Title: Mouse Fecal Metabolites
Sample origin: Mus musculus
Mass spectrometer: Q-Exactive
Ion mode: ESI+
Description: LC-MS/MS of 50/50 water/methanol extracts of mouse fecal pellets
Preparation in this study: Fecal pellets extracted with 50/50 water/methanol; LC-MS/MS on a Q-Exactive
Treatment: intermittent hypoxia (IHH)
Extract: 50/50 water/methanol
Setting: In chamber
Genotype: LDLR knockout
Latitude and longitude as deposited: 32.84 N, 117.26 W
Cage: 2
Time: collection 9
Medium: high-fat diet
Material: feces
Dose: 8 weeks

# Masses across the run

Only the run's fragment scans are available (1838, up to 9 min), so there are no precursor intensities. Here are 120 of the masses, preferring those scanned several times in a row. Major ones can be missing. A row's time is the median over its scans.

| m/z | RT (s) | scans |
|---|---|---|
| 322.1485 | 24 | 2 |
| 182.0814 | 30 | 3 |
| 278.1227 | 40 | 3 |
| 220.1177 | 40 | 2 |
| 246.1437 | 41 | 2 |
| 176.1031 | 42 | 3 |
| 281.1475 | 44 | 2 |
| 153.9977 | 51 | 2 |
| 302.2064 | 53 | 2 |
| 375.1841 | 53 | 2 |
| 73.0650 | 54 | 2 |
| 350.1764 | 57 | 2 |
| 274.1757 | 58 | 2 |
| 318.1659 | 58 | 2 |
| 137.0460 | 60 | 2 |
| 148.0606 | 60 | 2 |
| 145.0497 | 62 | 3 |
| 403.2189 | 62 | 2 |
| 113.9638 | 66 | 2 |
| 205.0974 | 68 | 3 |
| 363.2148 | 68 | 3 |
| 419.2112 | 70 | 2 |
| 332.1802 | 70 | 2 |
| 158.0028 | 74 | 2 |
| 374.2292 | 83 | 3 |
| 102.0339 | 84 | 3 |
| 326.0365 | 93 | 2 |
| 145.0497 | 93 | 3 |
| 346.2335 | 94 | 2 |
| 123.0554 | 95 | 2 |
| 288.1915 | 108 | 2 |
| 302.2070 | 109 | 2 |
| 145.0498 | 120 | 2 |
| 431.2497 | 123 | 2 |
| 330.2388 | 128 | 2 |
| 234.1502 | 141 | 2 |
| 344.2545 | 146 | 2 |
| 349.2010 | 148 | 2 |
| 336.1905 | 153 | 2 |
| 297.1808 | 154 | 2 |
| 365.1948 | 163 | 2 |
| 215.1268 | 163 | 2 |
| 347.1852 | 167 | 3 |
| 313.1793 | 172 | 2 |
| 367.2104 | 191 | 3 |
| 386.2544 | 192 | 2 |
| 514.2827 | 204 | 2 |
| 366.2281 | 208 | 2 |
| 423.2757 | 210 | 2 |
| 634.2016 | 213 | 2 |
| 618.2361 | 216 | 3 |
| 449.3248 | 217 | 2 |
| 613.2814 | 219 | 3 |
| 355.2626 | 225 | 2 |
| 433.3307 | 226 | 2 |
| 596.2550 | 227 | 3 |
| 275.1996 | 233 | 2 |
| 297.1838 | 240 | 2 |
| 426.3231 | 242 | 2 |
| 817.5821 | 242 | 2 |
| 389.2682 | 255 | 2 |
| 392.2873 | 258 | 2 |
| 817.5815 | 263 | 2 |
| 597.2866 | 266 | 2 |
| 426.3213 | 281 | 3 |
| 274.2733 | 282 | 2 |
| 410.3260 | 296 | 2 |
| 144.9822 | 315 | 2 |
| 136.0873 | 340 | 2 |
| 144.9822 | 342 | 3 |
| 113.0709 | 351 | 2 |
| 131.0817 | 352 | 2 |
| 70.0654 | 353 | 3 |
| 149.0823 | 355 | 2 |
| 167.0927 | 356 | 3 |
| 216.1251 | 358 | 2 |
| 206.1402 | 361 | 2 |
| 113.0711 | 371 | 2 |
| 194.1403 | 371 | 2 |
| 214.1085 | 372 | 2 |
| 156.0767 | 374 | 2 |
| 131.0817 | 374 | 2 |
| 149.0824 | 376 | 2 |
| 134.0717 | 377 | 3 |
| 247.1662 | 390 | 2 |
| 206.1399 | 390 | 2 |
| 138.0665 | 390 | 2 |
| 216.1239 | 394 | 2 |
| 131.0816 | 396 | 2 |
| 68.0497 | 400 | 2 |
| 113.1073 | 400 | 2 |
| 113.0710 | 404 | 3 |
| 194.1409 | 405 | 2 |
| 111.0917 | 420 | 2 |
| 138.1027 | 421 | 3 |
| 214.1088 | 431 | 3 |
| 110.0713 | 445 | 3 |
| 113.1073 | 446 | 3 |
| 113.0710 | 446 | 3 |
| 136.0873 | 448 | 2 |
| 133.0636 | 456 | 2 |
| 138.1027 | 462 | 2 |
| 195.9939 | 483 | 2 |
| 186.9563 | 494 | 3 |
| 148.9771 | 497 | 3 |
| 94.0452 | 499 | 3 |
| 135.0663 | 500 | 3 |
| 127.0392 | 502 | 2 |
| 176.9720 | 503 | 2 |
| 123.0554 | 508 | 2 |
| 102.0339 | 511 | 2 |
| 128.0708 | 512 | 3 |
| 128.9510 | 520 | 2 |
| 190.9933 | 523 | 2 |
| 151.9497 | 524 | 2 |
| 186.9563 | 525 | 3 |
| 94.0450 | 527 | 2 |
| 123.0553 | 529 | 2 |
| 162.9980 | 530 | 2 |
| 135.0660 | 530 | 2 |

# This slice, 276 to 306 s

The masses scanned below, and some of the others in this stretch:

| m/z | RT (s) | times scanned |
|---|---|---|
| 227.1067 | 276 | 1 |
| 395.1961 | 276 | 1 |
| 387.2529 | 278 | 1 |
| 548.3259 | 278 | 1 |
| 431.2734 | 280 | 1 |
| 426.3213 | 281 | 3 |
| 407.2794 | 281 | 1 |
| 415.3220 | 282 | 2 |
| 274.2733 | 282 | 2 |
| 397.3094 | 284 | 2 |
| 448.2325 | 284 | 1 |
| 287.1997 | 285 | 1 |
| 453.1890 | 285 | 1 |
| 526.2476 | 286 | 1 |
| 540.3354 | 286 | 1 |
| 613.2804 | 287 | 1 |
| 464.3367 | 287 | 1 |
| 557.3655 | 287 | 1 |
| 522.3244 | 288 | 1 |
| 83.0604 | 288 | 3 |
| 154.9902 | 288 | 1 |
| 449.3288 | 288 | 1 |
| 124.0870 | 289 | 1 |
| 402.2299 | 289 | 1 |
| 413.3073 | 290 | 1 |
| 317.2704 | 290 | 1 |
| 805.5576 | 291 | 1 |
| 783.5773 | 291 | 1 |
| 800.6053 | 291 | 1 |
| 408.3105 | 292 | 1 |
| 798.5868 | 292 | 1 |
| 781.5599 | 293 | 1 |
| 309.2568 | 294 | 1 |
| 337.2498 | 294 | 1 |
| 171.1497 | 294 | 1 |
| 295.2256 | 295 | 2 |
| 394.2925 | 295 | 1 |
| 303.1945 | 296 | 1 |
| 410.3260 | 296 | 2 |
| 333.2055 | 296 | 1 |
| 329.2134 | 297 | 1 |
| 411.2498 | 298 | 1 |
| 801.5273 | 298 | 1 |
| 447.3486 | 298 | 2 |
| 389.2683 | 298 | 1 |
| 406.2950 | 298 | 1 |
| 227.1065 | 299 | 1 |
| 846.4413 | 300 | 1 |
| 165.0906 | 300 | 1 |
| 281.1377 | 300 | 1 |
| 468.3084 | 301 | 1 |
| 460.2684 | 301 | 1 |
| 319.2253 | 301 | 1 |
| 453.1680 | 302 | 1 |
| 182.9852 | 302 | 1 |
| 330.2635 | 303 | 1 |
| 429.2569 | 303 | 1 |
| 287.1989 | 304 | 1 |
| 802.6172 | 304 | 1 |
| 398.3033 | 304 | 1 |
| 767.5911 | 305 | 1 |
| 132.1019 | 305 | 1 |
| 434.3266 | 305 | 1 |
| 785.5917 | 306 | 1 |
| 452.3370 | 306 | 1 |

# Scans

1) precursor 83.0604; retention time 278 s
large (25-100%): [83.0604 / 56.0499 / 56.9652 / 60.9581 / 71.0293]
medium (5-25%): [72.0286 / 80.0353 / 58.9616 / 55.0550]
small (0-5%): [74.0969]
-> Ion formula C4H7N2+; adduct and structure open. This scan alone may not settle the call.

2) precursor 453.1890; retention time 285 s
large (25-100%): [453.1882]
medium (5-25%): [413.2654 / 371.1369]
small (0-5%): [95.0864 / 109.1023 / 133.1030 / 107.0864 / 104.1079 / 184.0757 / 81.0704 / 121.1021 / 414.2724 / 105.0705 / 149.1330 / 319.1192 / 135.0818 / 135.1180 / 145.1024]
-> Best ion formula, uncertain: C24H30NaO7+. Another ion of the same compound would help confirm this.

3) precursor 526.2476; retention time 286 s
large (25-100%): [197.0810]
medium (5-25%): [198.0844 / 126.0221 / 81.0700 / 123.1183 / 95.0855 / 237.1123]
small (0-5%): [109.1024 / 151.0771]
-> By mass alone: 95.0855 C7H11+, 81.0700 C6H9+.

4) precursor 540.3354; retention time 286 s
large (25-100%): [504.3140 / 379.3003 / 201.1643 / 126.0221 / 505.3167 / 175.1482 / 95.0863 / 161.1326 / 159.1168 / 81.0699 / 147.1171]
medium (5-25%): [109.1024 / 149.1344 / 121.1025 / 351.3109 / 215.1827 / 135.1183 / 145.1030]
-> Ion formula C29H50NO6S+; adduct and structure open. This scan alone may not settle the call. (p = 0.97)

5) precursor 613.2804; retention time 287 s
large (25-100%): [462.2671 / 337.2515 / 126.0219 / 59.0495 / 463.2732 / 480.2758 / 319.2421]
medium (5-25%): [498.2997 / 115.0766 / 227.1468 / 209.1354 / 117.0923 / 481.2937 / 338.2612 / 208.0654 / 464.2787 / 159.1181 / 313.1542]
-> Assigned product ions: 227.1468 C13H23OS+, 126.0219 C2H8NO3S+, 59.0495 C3H7O+. [M+NH4]+ of C26H45NO10S2; a weak lead is 3-Sulfocholyltaurine, CC(CCC(=O)NCCS(=O)(=O)O)C1CCC2C3C(O)CC4CC(OS(=O)(=O)O)CCC4(C)C3CC(O)C12C or something close to it. (p = 0.52). Likely class: Steroids and steroid derivatives.
Chance of each structure for C26H45NO10S2 [M+NH4]+:
- 27% 3-Sulfocholyltaurine, CC(CCC(=O)NCCS(=O)(=O)O)C1CCC2C3C(O)CC4CC(OS(=O)(=O)O)CCC4(C)C3CC(O)C12C
- 14% CC(CCC(=O)NCCS(=O)(=O)O)C1CCC2C3C(OS(=O)(=O)O)CC4CC(O)CCC4(C)C3CC(O)C12C
- 3% CC(CCC(=O)NCCS(=O)(=O)O)C1CCC2C3C(O)CC4CC(O)CCC4(C)C3CC(OS(=O)(=O)O)C12C (in silico)
- 56% not listed

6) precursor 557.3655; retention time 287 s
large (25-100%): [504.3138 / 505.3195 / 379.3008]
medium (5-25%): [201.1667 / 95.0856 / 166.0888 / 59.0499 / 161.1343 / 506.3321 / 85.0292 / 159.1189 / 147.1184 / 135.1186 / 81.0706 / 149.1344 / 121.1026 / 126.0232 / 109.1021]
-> Peaks explained: 504.3138 C29H46NO4S+, 201.1667 C12H25S+, 166.0888 C6H16NO2S+, 95.0856 C7H11+. C29H53N2O6S+; most likely C29H49NO6S as [M+NH4]+. No structure assigned. (p = 0.79)

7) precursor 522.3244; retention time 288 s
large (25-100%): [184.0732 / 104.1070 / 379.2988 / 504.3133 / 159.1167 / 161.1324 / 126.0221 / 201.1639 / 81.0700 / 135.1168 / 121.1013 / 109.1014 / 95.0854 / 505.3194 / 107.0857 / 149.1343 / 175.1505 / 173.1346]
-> Neutral losses: H2O to 504.3133. By mass alone: 161.1324 C12H17+, 159.1167 C12H15+, 135.1168 C10H15+, 104.1070 C5H14NO+, 81.0700 C6H9+.

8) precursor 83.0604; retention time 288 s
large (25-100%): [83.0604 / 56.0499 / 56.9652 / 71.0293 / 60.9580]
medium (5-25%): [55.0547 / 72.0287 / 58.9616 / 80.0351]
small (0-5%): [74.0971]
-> Ion formula C4H7N2+; adduct and structure open. This scan alone may not settle the call.

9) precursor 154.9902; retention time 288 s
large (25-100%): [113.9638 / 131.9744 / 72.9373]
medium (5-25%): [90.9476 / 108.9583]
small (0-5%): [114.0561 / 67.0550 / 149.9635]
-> Reads as inorganic or metal-containing ion. (p = 0.80)

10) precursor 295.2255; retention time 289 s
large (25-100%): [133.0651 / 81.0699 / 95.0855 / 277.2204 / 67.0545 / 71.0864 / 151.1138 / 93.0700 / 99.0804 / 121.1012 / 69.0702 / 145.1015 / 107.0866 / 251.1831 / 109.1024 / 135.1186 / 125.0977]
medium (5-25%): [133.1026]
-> C18H31O3+; most likely C18H30O3 as [M+H]+. No structure assigned. This scan alone may not settle the call. (p = 0.87)

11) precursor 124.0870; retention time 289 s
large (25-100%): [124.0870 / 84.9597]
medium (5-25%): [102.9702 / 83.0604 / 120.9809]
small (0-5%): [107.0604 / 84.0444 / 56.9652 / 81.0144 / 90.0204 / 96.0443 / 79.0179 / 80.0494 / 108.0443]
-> Best ion formula, uncertain: C6H10N3+. This spectrum alone may not be enough to confirm it.

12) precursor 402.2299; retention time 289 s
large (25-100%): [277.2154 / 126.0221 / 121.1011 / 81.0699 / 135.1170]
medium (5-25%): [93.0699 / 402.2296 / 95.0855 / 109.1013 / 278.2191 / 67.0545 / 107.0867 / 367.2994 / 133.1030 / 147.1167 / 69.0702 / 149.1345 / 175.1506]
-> Fragment formulas: 277.2154 C18H29O2+, 126.0221 C2H8NO3S+, 121.1011 C9H13+, 81.0699 C6H9+. Tentatively the lipid FA 18:3;O amide of taurine (C20H35NO5S, [M+H]+). (p = 0.62)

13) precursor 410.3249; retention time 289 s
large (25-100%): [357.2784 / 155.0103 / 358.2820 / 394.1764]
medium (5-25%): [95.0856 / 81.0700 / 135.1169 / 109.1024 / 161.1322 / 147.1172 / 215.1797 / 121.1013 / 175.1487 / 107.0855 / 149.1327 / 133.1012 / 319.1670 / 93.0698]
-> Fragment formulas: 357.2784 C24H37O2+, 95.0856 C7H11+, 81.0700 C6H9+. Likely Deoxycholic acid, CC(CCC(=O)O)C1CCC2C3CCC4CC(O)CCC4(C)C3CC(O)C12C or a close isomer (C24H40O4, [M+NH4]+). (p = 0.81).
Chance of each structure for C24H40O4 [M+NH4]+:
- 39% Deoxycholic acid, CC(CCC(=O)O)C1CCC2C3CCC4CC(O)CCC4(C)C3CC(O)C12C
- 8% Hyodeoxycholic acid, CC(CCC(=O)O)C1CCC2C3CC(O)C4CC(O)CCC4(C)C3CCC12C
- 8% ChenoDeoxyCholic acid, CC(CCC(=O)O)C1CCC2C3C(O)CC4CC(O)CCC4(C)C3CCC12C
- 4% CC(CCC(=O)O)C1CCC2C3CCC4CC(O)CCC4(C)C3C(O)CC12C
- 4% 11beta,12beta-Dihydroxy-5beta-cholan-24-oic Acid, CC(CCC(=O)O)C1CCC2C3CCC4CCCCC4(C)C3C(O)C(O)C12C
- 37% not listed

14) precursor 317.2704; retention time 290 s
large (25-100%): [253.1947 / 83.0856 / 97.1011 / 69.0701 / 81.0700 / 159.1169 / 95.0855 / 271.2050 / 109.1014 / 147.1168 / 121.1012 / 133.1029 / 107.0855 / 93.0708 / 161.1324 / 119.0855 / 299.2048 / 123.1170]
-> Fragment formulas: 97.1011 C7H13+, 83.0856 C6H11+. Ion formula C18H37O4+; adduct and structure open. (p = 1.00) Likely class: Fatty Acyls.

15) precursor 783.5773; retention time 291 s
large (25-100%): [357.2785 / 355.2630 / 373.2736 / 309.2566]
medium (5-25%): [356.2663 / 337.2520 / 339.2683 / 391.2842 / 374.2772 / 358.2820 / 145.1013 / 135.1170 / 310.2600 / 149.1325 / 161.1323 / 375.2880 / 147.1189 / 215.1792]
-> Peaks explained: 373.2736 C24H37O3+, 357.2785 C24H37O2+, 355.2630 C24H35O2+. Best ion formula, uncertain: C48H79O8+. (p = 0.59).
Chance of each structure for C48H78O8 [M+H]+:
- 29% CC(CCC(=O)OC1CCC2(C)C(C1)CC(O)C1C2CC(O)C2(C)C(C(C)CCC(=O)O)CCC12)C1CCC2C3CCC4CC(O)CCC4(C)C3CC(O)C12C
- 14% CC(CCC(=O)O)C1CCC2C3C(O)CC4CC(OC(=O)CCC(C)C5CCC6C7C(O)CC8CC(O)CCC8(C)C7CC(O)C56C)CCC4(C)C3CCC12C
- 4% CC(CCC(=O)OC1CCC2(C)C(C1)CC(O)C1C2CC(O)C2(C)C(C(C)CCC(=O)O)CCC12)C1CCC2C3C(O)CC4CC(O)CCC4(C)C3CCC12C
- 53% not listed

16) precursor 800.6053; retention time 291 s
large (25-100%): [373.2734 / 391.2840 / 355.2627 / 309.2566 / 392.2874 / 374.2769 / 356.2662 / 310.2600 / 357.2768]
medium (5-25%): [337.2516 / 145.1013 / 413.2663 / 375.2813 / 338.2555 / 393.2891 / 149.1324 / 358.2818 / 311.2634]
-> Best ion formula, uncertain: C48H82NO8+. Another ion of the same compound would help confirm this. (p = 0.71)

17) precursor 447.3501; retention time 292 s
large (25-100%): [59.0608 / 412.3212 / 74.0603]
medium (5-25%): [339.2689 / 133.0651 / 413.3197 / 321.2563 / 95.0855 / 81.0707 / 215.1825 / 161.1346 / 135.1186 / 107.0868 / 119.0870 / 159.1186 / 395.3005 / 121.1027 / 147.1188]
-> By mass alone: 95.0855 C7H11+, 81.0707 C6H9+, 74.0603 C3H8NO+, 59.0608 C2H7N2+.

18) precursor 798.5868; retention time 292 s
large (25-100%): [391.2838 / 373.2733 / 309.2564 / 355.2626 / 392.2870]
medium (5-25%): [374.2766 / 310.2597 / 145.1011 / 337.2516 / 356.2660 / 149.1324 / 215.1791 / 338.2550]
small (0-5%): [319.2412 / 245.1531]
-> Likely 12-Ketolithocholic acid, CC(CCC(=O)O)C1CCC2C3CCC4CC(O)CCC4(C)C3CC(=O)C12C or a close isomer (C24H38O4, [2M+NH4]+). (p = 0.78) Likely class: Steroids and steroid derivatives. Another ion of the same compound would help confirm this.

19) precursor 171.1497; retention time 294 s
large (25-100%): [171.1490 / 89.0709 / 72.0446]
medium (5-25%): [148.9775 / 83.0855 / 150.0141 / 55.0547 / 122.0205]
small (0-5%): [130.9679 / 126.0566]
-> Assigned ions: 89.0709 C3H9N2O+, 83.0855 C6H11+, 72.0446 C3H6NO+. [M+H]+ of C9H18N2O; best candidate, uncertain: 3-Cyclohexyl-1,1-dimethylurea, CN(C)C(=O)NC1CCCCC1. (p = 0.62).
Chance of each structure for C9H18N2O [M+H]+:
- 62% 3-Cyclohexyl-1,1-dimethylurea, CN(C)C(=O)NC1CCCCC1
- 38% not listed

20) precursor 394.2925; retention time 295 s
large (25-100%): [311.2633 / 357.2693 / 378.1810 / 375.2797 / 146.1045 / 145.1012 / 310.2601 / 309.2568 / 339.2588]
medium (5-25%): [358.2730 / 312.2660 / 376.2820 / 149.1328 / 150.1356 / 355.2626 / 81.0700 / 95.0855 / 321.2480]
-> Best ion formula, uncertain: C23H40NO4+. This scan alone may not settle the call.

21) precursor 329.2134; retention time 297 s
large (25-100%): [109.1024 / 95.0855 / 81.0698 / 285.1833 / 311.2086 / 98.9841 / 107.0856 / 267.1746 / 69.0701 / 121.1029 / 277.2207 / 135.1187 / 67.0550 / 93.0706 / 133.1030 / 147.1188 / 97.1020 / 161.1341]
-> By mass alone: 107.0856 C8H11+, 95.0855 C7H11+, 81.0698 C6H9+, 69.0701 C5H9+, 67.0550 C5H7+.

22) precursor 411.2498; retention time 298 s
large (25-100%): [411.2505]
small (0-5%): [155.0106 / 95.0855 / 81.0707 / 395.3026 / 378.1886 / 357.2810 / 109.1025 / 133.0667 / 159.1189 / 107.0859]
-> C24H36NaO4+; most likely C24H36O4 as [M+Na]+. No structure assigned. This scan alone may not settle the call. (p = 0.71)

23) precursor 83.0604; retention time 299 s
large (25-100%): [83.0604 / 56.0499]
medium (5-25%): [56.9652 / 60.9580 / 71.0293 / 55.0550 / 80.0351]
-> [M+H]+ of C4H6N2; best candidate, uncertain: Fomepizole, Cc1cn[nH]c1.

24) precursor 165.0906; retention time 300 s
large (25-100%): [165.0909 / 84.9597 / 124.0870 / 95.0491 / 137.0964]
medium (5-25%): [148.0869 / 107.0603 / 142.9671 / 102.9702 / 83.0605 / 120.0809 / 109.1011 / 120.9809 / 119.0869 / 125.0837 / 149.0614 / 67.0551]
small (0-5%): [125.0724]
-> Neutral losses: CO to 137.0964. By mass alone: 137.0964 C9H13O+, 120.0809 C8H10N+, 109.1011 C8H13+, 107.0603 C6H7N2+, 67.0551 C5H7+.

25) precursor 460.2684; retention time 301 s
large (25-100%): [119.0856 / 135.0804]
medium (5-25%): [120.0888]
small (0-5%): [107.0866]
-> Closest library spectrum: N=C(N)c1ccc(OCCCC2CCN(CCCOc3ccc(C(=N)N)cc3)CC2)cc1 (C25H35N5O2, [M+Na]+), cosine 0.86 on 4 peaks; too weak to name it. By mass alone: 119.0856 C9H11+.

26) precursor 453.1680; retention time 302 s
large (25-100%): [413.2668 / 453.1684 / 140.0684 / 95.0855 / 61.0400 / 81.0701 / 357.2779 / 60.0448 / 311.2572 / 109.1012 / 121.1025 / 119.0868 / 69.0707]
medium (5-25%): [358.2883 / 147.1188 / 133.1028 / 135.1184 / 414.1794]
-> By mass alone: 109.1012 C8H13+, 95.0855 C7H11+, 81.0701 C6H9+, 69.0707 C5H9+, 60.0448 C2H6NO+.

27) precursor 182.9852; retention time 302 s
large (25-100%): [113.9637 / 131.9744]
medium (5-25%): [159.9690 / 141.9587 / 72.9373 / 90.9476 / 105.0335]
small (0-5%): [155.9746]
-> Reads as inorganic or metal-containing ion. (p = 0.80)

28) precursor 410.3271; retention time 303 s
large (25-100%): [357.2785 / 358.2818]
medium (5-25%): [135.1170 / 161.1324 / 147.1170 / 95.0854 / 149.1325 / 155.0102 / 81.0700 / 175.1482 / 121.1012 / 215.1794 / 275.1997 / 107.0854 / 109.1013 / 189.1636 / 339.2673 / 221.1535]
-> Likely Deoxycholic acid, CC(CCC(=O)O)C1CCC2C3CCC4CC(O)CCC4(C)C3CC(O)C12C or a close isomer (C24H40O4, [M+NH4]+). (p = 0.84). Likely class: Steroids and steroid derivatives.
Chance of each structure for C24H40O4 [M+NH4]+:
- 41% Deoxycholic acid, CC(CCC(=O)O)C1CCC2C3CCC4CC(O)CCC4(C)C3CC(O)C12C
- 8% Hyodeoxycholic acid, CC(CCC(=O)O)C1CCC2C3CC(O)C4CC(O)CCC4(C)C3CCC12C
- 8% ChenoDeoxyCholic acid, CC(CCC(=O)O)C1CCC2C3C(O)CC4CC(O)CCC4(C)C3CCC12C
- 4% CC(CCC(=O)O)C1CCC2C3CCC4CC(O)CCC4(C)C3C(O)CC12C
- 4% 11beta,12beta-Dihydroxy-5beta-cholan-24-oic Acid, CC(CCC(=O)O)C1CCC2C3CCC4CCCCC4(C)C3C(O)C(O)C12C
- 35% not listed

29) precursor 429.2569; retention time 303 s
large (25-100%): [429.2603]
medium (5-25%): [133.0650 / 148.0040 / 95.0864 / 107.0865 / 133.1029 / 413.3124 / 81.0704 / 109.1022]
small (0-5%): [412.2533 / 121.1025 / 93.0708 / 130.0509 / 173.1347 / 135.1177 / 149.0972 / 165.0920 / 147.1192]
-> By mass alone: 135.1177 C10H15+, 95.0864 C7H11+, 93.0708 C7H9+, 81.0704 C6H9+.

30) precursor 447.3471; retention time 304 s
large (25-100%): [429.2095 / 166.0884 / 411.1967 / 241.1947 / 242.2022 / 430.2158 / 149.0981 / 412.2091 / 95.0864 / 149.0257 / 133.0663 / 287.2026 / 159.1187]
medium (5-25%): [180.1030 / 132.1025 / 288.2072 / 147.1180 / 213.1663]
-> By mass alone: 132.1025 C6H14NO2+, 95.0864 C7H11+.

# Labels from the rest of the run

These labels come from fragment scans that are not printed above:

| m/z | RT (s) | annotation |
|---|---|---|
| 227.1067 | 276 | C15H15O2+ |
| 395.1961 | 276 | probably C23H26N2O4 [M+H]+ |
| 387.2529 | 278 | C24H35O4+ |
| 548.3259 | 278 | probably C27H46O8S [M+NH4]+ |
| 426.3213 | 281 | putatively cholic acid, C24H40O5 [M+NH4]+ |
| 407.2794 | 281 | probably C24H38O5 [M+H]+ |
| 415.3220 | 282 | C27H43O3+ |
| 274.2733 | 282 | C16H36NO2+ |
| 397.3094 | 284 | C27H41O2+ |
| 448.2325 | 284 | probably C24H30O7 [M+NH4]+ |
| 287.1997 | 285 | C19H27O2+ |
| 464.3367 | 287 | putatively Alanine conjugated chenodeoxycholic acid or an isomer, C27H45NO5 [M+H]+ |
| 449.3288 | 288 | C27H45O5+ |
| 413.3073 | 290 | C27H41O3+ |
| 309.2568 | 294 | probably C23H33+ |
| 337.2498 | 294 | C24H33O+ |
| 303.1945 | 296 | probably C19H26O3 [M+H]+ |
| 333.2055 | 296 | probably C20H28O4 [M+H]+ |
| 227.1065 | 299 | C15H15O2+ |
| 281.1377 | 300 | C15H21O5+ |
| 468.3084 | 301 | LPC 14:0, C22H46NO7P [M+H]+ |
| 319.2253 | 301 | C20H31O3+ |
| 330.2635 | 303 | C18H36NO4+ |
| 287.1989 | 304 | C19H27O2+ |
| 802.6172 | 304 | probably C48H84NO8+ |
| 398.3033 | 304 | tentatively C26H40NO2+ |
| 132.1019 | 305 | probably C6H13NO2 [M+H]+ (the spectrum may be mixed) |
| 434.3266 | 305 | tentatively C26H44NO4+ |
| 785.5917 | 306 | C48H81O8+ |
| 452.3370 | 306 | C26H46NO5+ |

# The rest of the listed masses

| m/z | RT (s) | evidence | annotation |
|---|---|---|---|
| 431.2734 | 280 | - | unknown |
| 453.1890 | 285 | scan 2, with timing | probably [M+Na]+ of the molecule that gives 448.2325 (C24H30O7) |
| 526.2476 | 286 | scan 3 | unknown |
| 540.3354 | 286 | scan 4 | probably C29H50NO6S+ |
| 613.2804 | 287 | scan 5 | tentatively 3-Sulfocholyltaurine or an isomer, C26H45NO10S2 [M+NH4]+ |
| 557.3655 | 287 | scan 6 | probably C29H49NO6S [M+NH4]+ |
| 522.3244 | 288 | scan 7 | unknown |
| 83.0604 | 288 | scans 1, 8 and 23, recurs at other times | tentatively Fomepizole, C4H6N2 [M+H]+ (perhaps background, or a peak's tail) |
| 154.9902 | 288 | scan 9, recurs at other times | probably an inorganic or metal-containing ion (perhaps background, or a peak's tail) |
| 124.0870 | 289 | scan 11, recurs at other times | tentatively C6H10N3+ (perhaps background, or a peak's tail) |
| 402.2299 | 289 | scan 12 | tentatively FA 18:3;O amide of taurine, C20H35NO5S [M+H]+ |
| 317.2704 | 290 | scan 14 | C18H37O4+ |
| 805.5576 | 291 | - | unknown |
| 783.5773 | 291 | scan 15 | tentatively C48H79O8+ |
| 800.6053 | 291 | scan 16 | tentatively C48H82NO8+ |
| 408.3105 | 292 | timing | probably [M+NH4]+ of the molecule that gives 798.5868 (likely 12-Ketolithocholic acid or an isomer) |
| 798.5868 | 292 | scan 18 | likely 12-Ketolithocholic acid or an isomer, C24H38O4 [2M+NH4]+ |
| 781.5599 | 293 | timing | probably [2M+H]+ of the molecule that gives 798.5868 (likely 12-Ketolithocholic acid or an isomer) |
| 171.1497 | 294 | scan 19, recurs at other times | tentatively 3-Cyclohexyl-1,1-dimethylurea, C9H18N2O [M+H]+ (perhaps background, or a peak's tail) |
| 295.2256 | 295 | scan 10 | probably C18H30O3 [M+H]+ |
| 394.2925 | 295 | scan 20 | tentatively C23H40NO4+ |
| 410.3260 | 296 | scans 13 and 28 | likely Deoxycholic acid or an isomer, C24H40O4 [M+NH4]+ |
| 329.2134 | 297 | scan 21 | unknown |
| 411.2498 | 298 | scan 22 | probably C24H36O4 [M+Na]+ |
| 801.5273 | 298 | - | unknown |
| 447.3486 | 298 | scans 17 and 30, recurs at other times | unknown (perhaps background, or a peak's tail) |
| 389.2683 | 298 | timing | probably [M+H]+ of the molecule that gives 411.2498 (C24H36O4) |
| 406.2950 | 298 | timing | probably [M+NH4]+ of the molecule that gives 411.2498 (C24H36O4) |
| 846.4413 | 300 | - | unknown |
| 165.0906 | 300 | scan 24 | unknown |
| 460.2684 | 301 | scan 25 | unknown |
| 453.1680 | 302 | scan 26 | unknown |
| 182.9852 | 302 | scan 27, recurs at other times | probably an inorganic or metal-containing ion (perhaps background, or a peak's tail) |
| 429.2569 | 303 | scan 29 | unknown |
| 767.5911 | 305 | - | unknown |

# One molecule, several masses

- At 284 s, 2 masses probably come from one molecule, C24H30O7: 448.2325 [M+NH4]+ and 453.1890 [M+Na]+.
- At 292 s, 3 masses probably come from one molecule, likely 12-Ketolithocholic acid or an isomer (C24H38O4): 798.5868 [2M+NH4]+, 408.3105 [M+NH4]+ and 781.5599 [2M+H]+.
- At 298 s, 3 masses probably come from one molecule, C24H36O4: 411.2498 [M+Na]+, 389.2683 [M+H]+ and 406.2950 [M+NH4]+.